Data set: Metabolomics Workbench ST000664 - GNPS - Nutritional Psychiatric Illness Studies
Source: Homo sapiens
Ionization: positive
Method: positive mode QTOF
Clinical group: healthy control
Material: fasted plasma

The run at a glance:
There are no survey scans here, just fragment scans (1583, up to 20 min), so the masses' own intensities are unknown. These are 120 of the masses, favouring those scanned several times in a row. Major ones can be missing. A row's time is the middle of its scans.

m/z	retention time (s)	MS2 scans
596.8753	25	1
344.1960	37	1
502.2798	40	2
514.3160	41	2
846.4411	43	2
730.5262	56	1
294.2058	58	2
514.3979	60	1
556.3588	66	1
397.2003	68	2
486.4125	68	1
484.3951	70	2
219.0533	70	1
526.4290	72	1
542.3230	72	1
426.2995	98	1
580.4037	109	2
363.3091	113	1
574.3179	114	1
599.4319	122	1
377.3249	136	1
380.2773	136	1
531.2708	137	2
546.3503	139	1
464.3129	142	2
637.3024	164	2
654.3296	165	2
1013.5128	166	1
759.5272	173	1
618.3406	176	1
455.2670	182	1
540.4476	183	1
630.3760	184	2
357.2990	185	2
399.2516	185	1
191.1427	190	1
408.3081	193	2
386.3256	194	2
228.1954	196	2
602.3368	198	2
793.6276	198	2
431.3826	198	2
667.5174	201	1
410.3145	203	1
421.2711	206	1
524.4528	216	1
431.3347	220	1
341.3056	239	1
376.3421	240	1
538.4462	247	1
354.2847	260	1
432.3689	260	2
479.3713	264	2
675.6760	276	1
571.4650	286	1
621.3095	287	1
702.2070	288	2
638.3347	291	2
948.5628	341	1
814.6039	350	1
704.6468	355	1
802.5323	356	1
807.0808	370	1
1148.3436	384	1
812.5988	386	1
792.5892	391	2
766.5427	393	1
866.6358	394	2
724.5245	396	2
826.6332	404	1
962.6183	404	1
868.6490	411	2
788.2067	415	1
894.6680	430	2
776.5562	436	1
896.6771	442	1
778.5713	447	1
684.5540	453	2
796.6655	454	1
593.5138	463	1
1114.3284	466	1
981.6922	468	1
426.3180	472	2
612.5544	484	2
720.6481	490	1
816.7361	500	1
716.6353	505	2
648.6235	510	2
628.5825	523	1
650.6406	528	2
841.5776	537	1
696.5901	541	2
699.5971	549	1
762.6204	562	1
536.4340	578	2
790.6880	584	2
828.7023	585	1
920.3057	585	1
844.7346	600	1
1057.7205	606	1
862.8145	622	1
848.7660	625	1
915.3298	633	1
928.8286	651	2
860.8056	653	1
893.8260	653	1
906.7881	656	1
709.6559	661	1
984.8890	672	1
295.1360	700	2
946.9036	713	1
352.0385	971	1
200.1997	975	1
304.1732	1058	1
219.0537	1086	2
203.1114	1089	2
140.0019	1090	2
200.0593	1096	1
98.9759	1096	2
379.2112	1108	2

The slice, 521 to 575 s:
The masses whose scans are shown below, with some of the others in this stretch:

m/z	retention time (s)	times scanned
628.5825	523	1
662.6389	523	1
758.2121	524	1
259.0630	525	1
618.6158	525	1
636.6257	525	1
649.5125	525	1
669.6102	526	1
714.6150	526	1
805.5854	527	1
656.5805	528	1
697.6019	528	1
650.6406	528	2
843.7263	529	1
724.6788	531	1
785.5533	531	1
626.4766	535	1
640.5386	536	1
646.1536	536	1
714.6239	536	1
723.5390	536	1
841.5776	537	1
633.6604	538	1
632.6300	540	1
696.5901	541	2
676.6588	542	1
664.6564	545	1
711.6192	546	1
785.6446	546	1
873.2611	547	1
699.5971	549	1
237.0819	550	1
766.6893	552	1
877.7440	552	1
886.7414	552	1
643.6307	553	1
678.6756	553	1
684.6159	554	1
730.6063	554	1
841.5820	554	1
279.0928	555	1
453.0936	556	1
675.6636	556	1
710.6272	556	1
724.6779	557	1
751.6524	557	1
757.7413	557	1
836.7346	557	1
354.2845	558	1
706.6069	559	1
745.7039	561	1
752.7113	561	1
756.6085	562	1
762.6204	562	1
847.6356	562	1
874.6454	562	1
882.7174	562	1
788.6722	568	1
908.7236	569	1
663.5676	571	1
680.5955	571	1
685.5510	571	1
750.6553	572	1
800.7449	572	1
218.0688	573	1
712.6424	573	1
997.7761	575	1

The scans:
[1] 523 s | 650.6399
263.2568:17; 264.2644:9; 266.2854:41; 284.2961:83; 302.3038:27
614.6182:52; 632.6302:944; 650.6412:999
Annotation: A weak lead: Cer 42:1;O2, C42H83NO3, [M+H]+. Confidence 0.66.
Peak formulas, by exact mass: 650.6412: precursor; 632.6302: C42H82NO2+; 284.2961: C18H38NO+; 266.2854: C18H36N+

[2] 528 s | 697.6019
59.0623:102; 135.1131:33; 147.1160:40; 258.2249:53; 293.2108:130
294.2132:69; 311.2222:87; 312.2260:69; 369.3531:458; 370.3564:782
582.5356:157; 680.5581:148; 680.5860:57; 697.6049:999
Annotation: Ion formula probably C41H81N2O6+. Another ion of the same compound would help confirm this. Confidence 0.68.
Peak formulas, by exact mass: 697.6049: precursor; 680.5860: C41H78NO6+; 369.3531: C27H45+; 311.2222: C18H31O4+; 293.2108: C18H29O3+; 147.1160: C11H15+; 135.1131: C5H15N2O2+

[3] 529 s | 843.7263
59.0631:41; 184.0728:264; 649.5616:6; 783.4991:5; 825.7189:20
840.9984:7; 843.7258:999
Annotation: SM 44:1;O2, C49H99N2O6P, [M+H]+; sphingomyelin by its class-specific fragments.
Peak formulas, by exact mass: 843.7258: precursor; 825.7189: C49H98N2O5P+; 184.0728: C5H15NO4P+

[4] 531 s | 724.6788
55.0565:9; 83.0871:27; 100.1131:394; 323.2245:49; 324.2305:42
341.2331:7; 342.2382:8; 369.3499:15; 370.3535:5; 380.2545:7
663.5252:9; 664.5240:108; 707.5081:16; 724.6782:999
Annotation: Small ions: 100.1131 C6H14N+. Candidate ion formulas, none certain: C45H90NO5+, score 0.50.

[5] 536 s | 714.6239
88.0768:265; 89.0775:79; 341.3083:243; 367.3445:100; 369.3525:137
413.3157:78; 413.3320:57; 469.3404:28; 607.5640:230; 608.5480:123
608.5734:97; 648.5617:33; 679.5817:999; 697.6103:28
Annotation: Ion formula probably C42H84NO7+. A better scan would help confirm this.

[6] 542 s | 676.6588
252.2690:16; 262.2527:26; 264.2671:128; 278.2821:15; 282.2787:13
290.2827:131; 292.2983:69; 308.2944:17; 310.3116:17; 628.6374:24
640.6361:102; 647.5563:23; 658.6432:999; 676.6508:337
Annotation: Ion formula C44H86NO3+; adduct and structure open.

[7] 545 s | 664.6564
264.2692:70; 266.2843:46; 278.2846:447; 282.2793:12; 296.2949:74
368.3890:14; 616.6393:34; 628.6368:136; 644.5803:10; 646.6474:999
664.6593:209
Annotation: Ion C43H86NO3+, likely [M+H]+ of C43H85NO3; structure open. Confidence 0.99.
Peak formulas, by exact mass: 664.6593: precursor; 646.6474: C43H84NO2+; 628.6368: C43H82NO+; 296.2949: C19H38NO+; 278.2846: C19H36N+; 266.2843: C18H36N+; 264.2692: C18H34N+

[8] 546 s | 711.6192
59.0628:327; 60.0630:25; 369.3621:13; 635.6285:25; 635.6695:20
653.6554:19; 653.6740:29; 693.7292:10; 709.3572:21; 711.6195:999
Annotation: Ion formula probably C42H83N2O6+. Another ion of the same compound would help confirm this.

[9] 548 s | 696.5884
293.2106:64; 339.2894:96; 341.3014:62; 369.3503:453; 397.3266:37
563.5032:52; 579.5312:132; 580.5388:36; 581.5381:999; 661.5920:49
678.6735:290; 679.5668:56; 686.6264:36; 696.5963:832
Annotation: Ion formula C45H78NO4+; adduct and structure open. Confidence 0.96. Likely class: Steroids and steroid derivatives.
Peak formulas, by exact mass: 696.5963: precursor; 679.5668: C45H75O4+; 579.5312: C37H71O4+; 563.5032: C36H67O4+; 369.3503: C27H45+; 339.2894: C21H39O3+; 293.2106: C18H29O3+

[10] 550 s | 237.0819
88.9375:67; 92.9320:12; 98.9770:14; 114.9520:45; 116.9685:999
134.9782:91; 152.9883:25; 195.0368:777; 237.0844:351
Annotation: Likely inorganic or metal-containing ion. Confidence 0.93.

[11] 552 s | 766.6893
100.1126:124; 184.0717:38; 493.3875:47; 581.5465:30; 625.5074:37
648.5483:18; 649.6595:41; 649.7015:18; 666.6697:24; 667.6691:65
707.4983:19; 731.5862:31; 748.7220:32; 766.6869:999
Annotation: Small ions: 100.1126 C6H14N+.

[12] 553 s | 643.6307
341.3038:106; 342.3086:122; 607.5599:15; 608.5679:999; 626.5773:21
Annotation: Likely inorganic or metal-containing ion. Confidence 0.80.

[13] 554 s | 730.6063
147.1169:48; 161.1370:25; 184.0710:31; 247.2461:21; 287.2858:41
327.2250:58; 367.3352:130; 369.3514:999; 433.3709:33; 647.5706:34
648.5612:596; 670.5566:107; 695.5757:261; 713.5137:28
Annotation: Probably CE 22:6;O, C49H76O3, as [M+NH4]+. Confidence 0.80.
Peak formulas, by exact mass: 695.5757: C49H75O2+; 670.5566: C46H72NO2+; 648.5612: C48H72+•; 369.3514: C27H45+; 367.3352: C27H43+; 147.1169: C11H15+

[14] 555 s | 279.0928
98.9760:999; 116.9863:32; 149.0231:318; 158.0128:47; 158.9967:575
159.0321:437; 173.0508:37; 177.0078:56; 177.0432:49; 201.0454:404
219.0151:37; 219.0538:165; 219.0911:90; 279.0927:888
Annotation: Ion formula C18H16OP+; adduct and structure open. Much of the strong signal is not assigned to this ion.

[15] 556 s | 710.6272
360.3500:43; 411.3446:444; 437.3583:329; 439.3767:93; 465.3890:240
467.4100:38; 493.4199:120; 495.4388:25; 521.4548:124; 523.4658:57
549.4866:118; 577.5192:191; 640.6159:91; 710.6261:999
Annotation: Lipid: TG 40:1 (C43H80O6, [M+NH4]+).
Peak formulas, by exact mass: 710.6261: precursor; 577.5192: C37H69O4+; 549.4866: C35H65O4+; 521.4548: C33H61O4+; 495.4388: C31H59O4+; 467.4100: C29H55O4+; 439.3767: C27H51O4+; 411.3446: C25H47O4+; 360.3500: C21H46NO3+

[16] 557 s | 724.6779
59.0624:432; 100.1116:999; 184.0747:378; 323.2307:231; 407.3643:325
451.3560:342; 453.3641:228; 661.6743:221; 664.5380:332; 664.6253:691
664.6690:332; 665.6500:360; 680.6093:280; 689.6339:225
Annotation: Small ions: 100.1116 C6H14N+.

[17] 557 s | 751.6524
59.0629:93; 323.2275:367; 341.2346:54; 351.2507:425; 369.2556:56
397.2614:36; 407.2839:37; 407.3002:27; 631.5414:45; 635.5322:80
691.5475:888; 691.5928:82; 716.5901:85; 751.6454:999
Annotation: Ion formula probably C45H87N2O6+. Another ion of the same compound would help confirm this.

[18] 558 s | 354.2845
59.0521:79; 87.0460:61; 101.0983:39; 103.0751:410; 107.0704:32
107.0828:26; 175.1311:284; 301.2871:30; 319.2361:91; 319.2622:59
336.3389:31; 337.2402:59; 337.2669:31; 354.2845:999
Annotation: Ion formula probably C17H40NO6+. A better scan would help confirm this.

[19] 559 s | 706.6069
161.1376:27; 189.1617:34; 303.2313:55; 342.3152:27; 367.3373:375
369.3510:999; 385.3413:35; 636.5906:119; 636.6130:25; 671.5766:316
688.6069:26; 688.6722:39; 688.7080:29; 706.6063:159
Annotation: [M+NH4]+ of CE 20:4;O, C47H76O3. Confidence 0.96.
Peak formulas, by exact mass: 706.6063: precursor; 671.5766: C47H75O2+; 369.3510: C27H45+; 367.3373: C27H43+; 303.2313: C20H31O2+

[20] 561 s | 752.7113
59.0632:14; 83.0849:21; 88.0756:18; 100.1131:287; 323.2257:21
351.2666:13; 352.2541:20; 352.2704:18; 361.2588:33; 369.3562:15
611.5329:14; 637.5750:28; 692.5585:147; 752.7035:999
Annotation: Small ions: 100.1131 C6H14N+, 88.0756 C4H10NO+, 83.0849 C6H11+.

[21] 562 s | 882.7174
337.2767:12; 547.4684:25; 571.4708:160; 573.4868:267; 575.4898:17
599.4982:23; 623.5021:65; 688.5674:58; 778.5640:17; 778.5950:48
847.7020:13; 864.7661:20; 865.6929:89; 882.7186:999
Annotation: Ion C55H96NO7+, likely [M+NH4]+ of C55H92O7; structure open. Confidence 0.70.
Peak formulas, by exact mass: 882.7186: precursor; 865.6929: C55H93O7+; 688.5674: C43H76O6+•; 623.5021: C41H67O4+; 573.4868: C37H65O4+; 571.4708: C37H63O4+; 547.4684: C35H63O4+

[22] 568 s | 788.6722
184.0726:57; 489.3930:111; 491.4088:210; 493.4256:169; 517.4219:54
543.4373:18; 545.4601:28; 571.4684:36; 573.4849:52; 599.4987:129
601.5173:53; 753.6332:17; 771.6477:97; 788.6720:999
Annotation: Level 3: TG 46:4 | C49H86O6 | [M+NH4]+.
Peak formulas, by exact mass: 788.6720: precursor; 771.6477: C49H87O6+; 601.5173: C39H69O4+; 573.4849: C37H65O4+; 571.4684: C37H63O4+; 545.4601: C35H61O4+; 543.4373: C35H59O4+; 517.4219: C33H57O4+; 493.4256: C31H57O4+; 491.4088: C31H55O4+; 489.3930: C31H53O4+

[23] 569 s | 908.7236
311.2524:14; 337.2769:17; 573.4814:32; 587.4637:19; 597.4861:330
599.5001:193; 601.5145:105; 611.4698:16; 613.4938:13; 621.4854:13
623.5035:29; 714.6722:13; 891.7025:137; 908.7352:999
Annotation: Ion C57H98NO7+, likely [M+NH4]+ of C57H94O7; structure open. Confidence 0.96. Likely class: Glycerolipids.
Peak formulas, by exact mass: 908.7352: precursor; 891.7025: C57H95O7+; 623.5035: C41H67O4+; 621.4854: C41H65O4+; 611.4698: C39H63O5+; 599.5001: C39H67O4+; 597.4861: C39H65O4+; 587.4637: C37H63O5+

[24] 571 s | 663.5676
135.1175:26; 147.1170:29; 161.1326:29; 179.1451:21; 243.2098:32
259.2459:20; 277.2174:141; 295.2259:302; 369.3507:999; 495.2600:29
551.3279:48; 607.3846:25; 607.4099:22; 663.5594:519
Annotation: Candidate ion formulas, none certain: C45H75O3+, score 0.56; C40H75N2O5+, score 0.09. Top candidate: [M+H]+ of C45H74O3. Under C45H75O3+: fragment formulas: 369.3507 C27H45+, 295.2259 C18H31O3+, 277.2174 C18H29O2+.

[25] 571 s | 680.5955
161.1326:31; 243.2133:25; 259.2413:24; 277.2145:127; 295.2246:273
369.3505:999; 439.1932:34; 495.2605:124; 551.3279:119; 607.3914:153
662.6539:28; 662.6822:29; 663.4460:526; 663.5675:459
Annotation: Ion C45H78NO3+, likely [M+NH4]+ of C45H74O3; structure open. Confidence 0.99. Likely class: Steroids and steroid derivatives.
Peak formulas, by exact mass: 663.5675: C45H75O3+; 369.3505: C27H45+; 277.2145: C18H29O2+

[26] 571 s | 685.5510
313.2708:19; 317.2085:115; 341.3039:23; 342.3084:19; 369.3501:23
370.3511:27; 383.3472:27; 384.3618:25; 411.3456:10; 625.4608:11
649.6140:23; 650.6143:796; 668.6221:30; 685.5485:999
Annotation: Appears at about the same time as scan 25, and together they fit one molecule, C45H74O3, as [M+NH4]+ there and [M+Na]+ here. The ion is then C45H74NaO3+.

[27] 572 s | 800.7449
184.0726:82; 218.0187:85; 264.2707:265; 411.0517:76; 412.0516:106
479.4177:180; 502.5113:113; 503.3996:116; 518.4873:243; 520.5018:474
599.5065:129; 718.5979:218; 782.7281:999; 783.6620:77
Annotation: Ion formula probably C52H98NO4+.

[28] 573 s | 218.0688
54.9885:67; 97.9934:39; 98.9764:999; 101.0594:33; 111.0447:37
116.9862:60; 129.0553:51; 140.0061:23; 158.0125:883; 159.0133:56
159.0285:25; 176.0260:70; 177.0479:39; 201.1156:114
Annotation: Probably not a sample metabolite as such: calcium adduct ion, CaC7H16NO4+. Confidence 0.62.

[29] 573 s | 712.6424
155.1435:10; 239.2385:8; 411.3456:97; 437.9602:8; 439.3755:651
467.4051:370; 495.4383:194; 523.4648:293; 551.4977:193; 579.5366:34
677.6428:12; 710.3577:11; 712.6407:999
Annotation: [M+NH4]+ of TG 40:0, C43H82O6 (rule-based lipid annotation).
Peak formulas, by exact mass: 712.6407: precursor; 579.5366: C37H71O4+; 495.4383: C31H59O4+; 439.3755: C27H51O4+; 411.3456: C25H47O4+

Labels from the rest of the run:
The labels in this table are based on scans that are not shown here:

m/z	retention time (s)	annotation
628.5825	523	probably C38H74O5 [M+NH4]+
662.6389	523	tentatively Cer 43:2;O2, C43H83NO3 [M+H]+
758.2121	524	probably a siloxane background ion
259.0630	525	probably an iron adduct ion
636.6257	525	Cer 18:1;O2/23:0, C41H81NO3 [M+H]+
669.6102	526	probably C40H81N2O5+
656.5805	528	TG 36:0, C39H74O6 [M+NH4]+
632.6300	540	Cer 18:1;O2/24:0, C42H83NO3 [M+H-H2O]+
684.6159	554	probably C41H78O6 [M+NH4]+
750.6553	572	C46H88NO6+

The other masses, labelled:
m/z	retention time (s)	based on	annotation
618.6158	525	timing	probably [M+H-H2O]+ of the molecule that gives 636.6257 (Cer 18:1;O2/23:0)
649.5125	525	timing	probably [M+K]+ of the molecule that gives 628.5825 (C38H74O5)
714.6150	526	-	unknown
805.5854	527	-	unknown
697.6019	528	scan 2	tentatively C41H81N2O6+
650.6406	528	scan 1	tentatively Cer 42:1;O2, C42H83NO3 [M+H]+
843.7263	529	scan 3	SM 44:1;O2, C49H99N2O6P [M+H]+
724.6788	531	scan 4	unknown
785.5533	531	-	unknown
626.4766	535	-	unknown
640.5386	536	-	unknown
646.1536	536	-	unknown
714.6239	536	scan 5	tentatively C42H84NO7+
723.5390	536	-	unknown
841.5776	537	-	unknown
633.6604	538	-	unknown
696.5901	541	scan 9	C45H78NO4+
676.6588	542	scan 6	probably C44H86NO3+
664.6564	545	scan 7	probably C43H85NO3 [M+H]+
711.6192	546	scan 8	tentatively C42H83N2O6+
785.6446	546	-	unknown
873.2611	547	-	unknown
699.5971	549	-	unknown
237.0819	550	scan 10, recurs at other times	probably an inorganic or metal-containing ion (perhaps background, or a peak's tail)
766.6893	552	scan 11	unknown
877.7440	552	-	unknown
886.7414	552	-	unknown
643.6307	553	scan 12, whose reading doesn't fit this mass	unknown
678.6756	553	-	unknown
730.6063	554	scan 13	likely CE 22:6;O, C49H76O3 [M+NH4]+
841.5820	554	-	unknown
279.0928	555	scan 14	probably C18H16OP+ (the spectrum may be mixed)
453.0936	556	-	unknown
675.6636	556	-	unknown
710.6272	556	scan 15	TG 40:1, C43H80O6 [M+NH4]+
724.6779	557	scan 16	unknown
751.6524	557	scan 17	tentatively C45H87N2O6+
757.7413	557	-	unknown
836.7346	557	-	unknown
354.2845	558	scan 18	tentatively C17H40NO6+
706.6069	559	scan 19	CE 20:4;O, C47H76O3 [M+NH4]+
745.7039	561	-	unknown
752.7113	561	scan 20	unknown
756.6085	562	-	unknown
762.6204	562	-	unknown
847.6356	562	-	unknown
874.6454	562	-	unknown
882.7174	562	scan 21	probably C55H92O7 [M+NH4]+
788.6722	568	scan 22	TG 46:4, C49H86O6 [M+NH4]+
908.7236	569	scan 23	probably C57H94O7 [M+NH4]+
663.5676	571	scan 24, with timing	probably [M+H]+ of the molecule that gives 680.5955 (C45H74O3)
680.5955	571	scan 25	probably C45H74O3 [M+NH4]+
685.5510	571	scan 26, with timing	probably [M+Na]+ of the molecule that gives 680.5955 (C45H74O3)
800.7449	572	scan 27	tentatively C52H98NO4+
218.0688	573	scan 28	probably a calcium adduct ion
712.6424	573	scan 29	TG 40:0, C43H82O6 [M+NH4]+
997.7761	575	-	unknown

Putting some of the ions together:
- At 523 s, 2 masses probably come from one molecule, C38H74O5: 628.5825 [M+NH4]+ and 649.5125 [M+K]+.
- At 525 s, 2 masses probably come from one molecule, Cer 18:1;O2/23:0 (C41H81NO3): 636.6257 [M+H]+ and 618.6158 [M+H-H2O]+.
- At 571 s, 3 masses probably come from one molecule, C45H74O3: 680.5955 [M+NH4]+, 663.5676 [M+H]+ and 685.5510 [M+Na]+.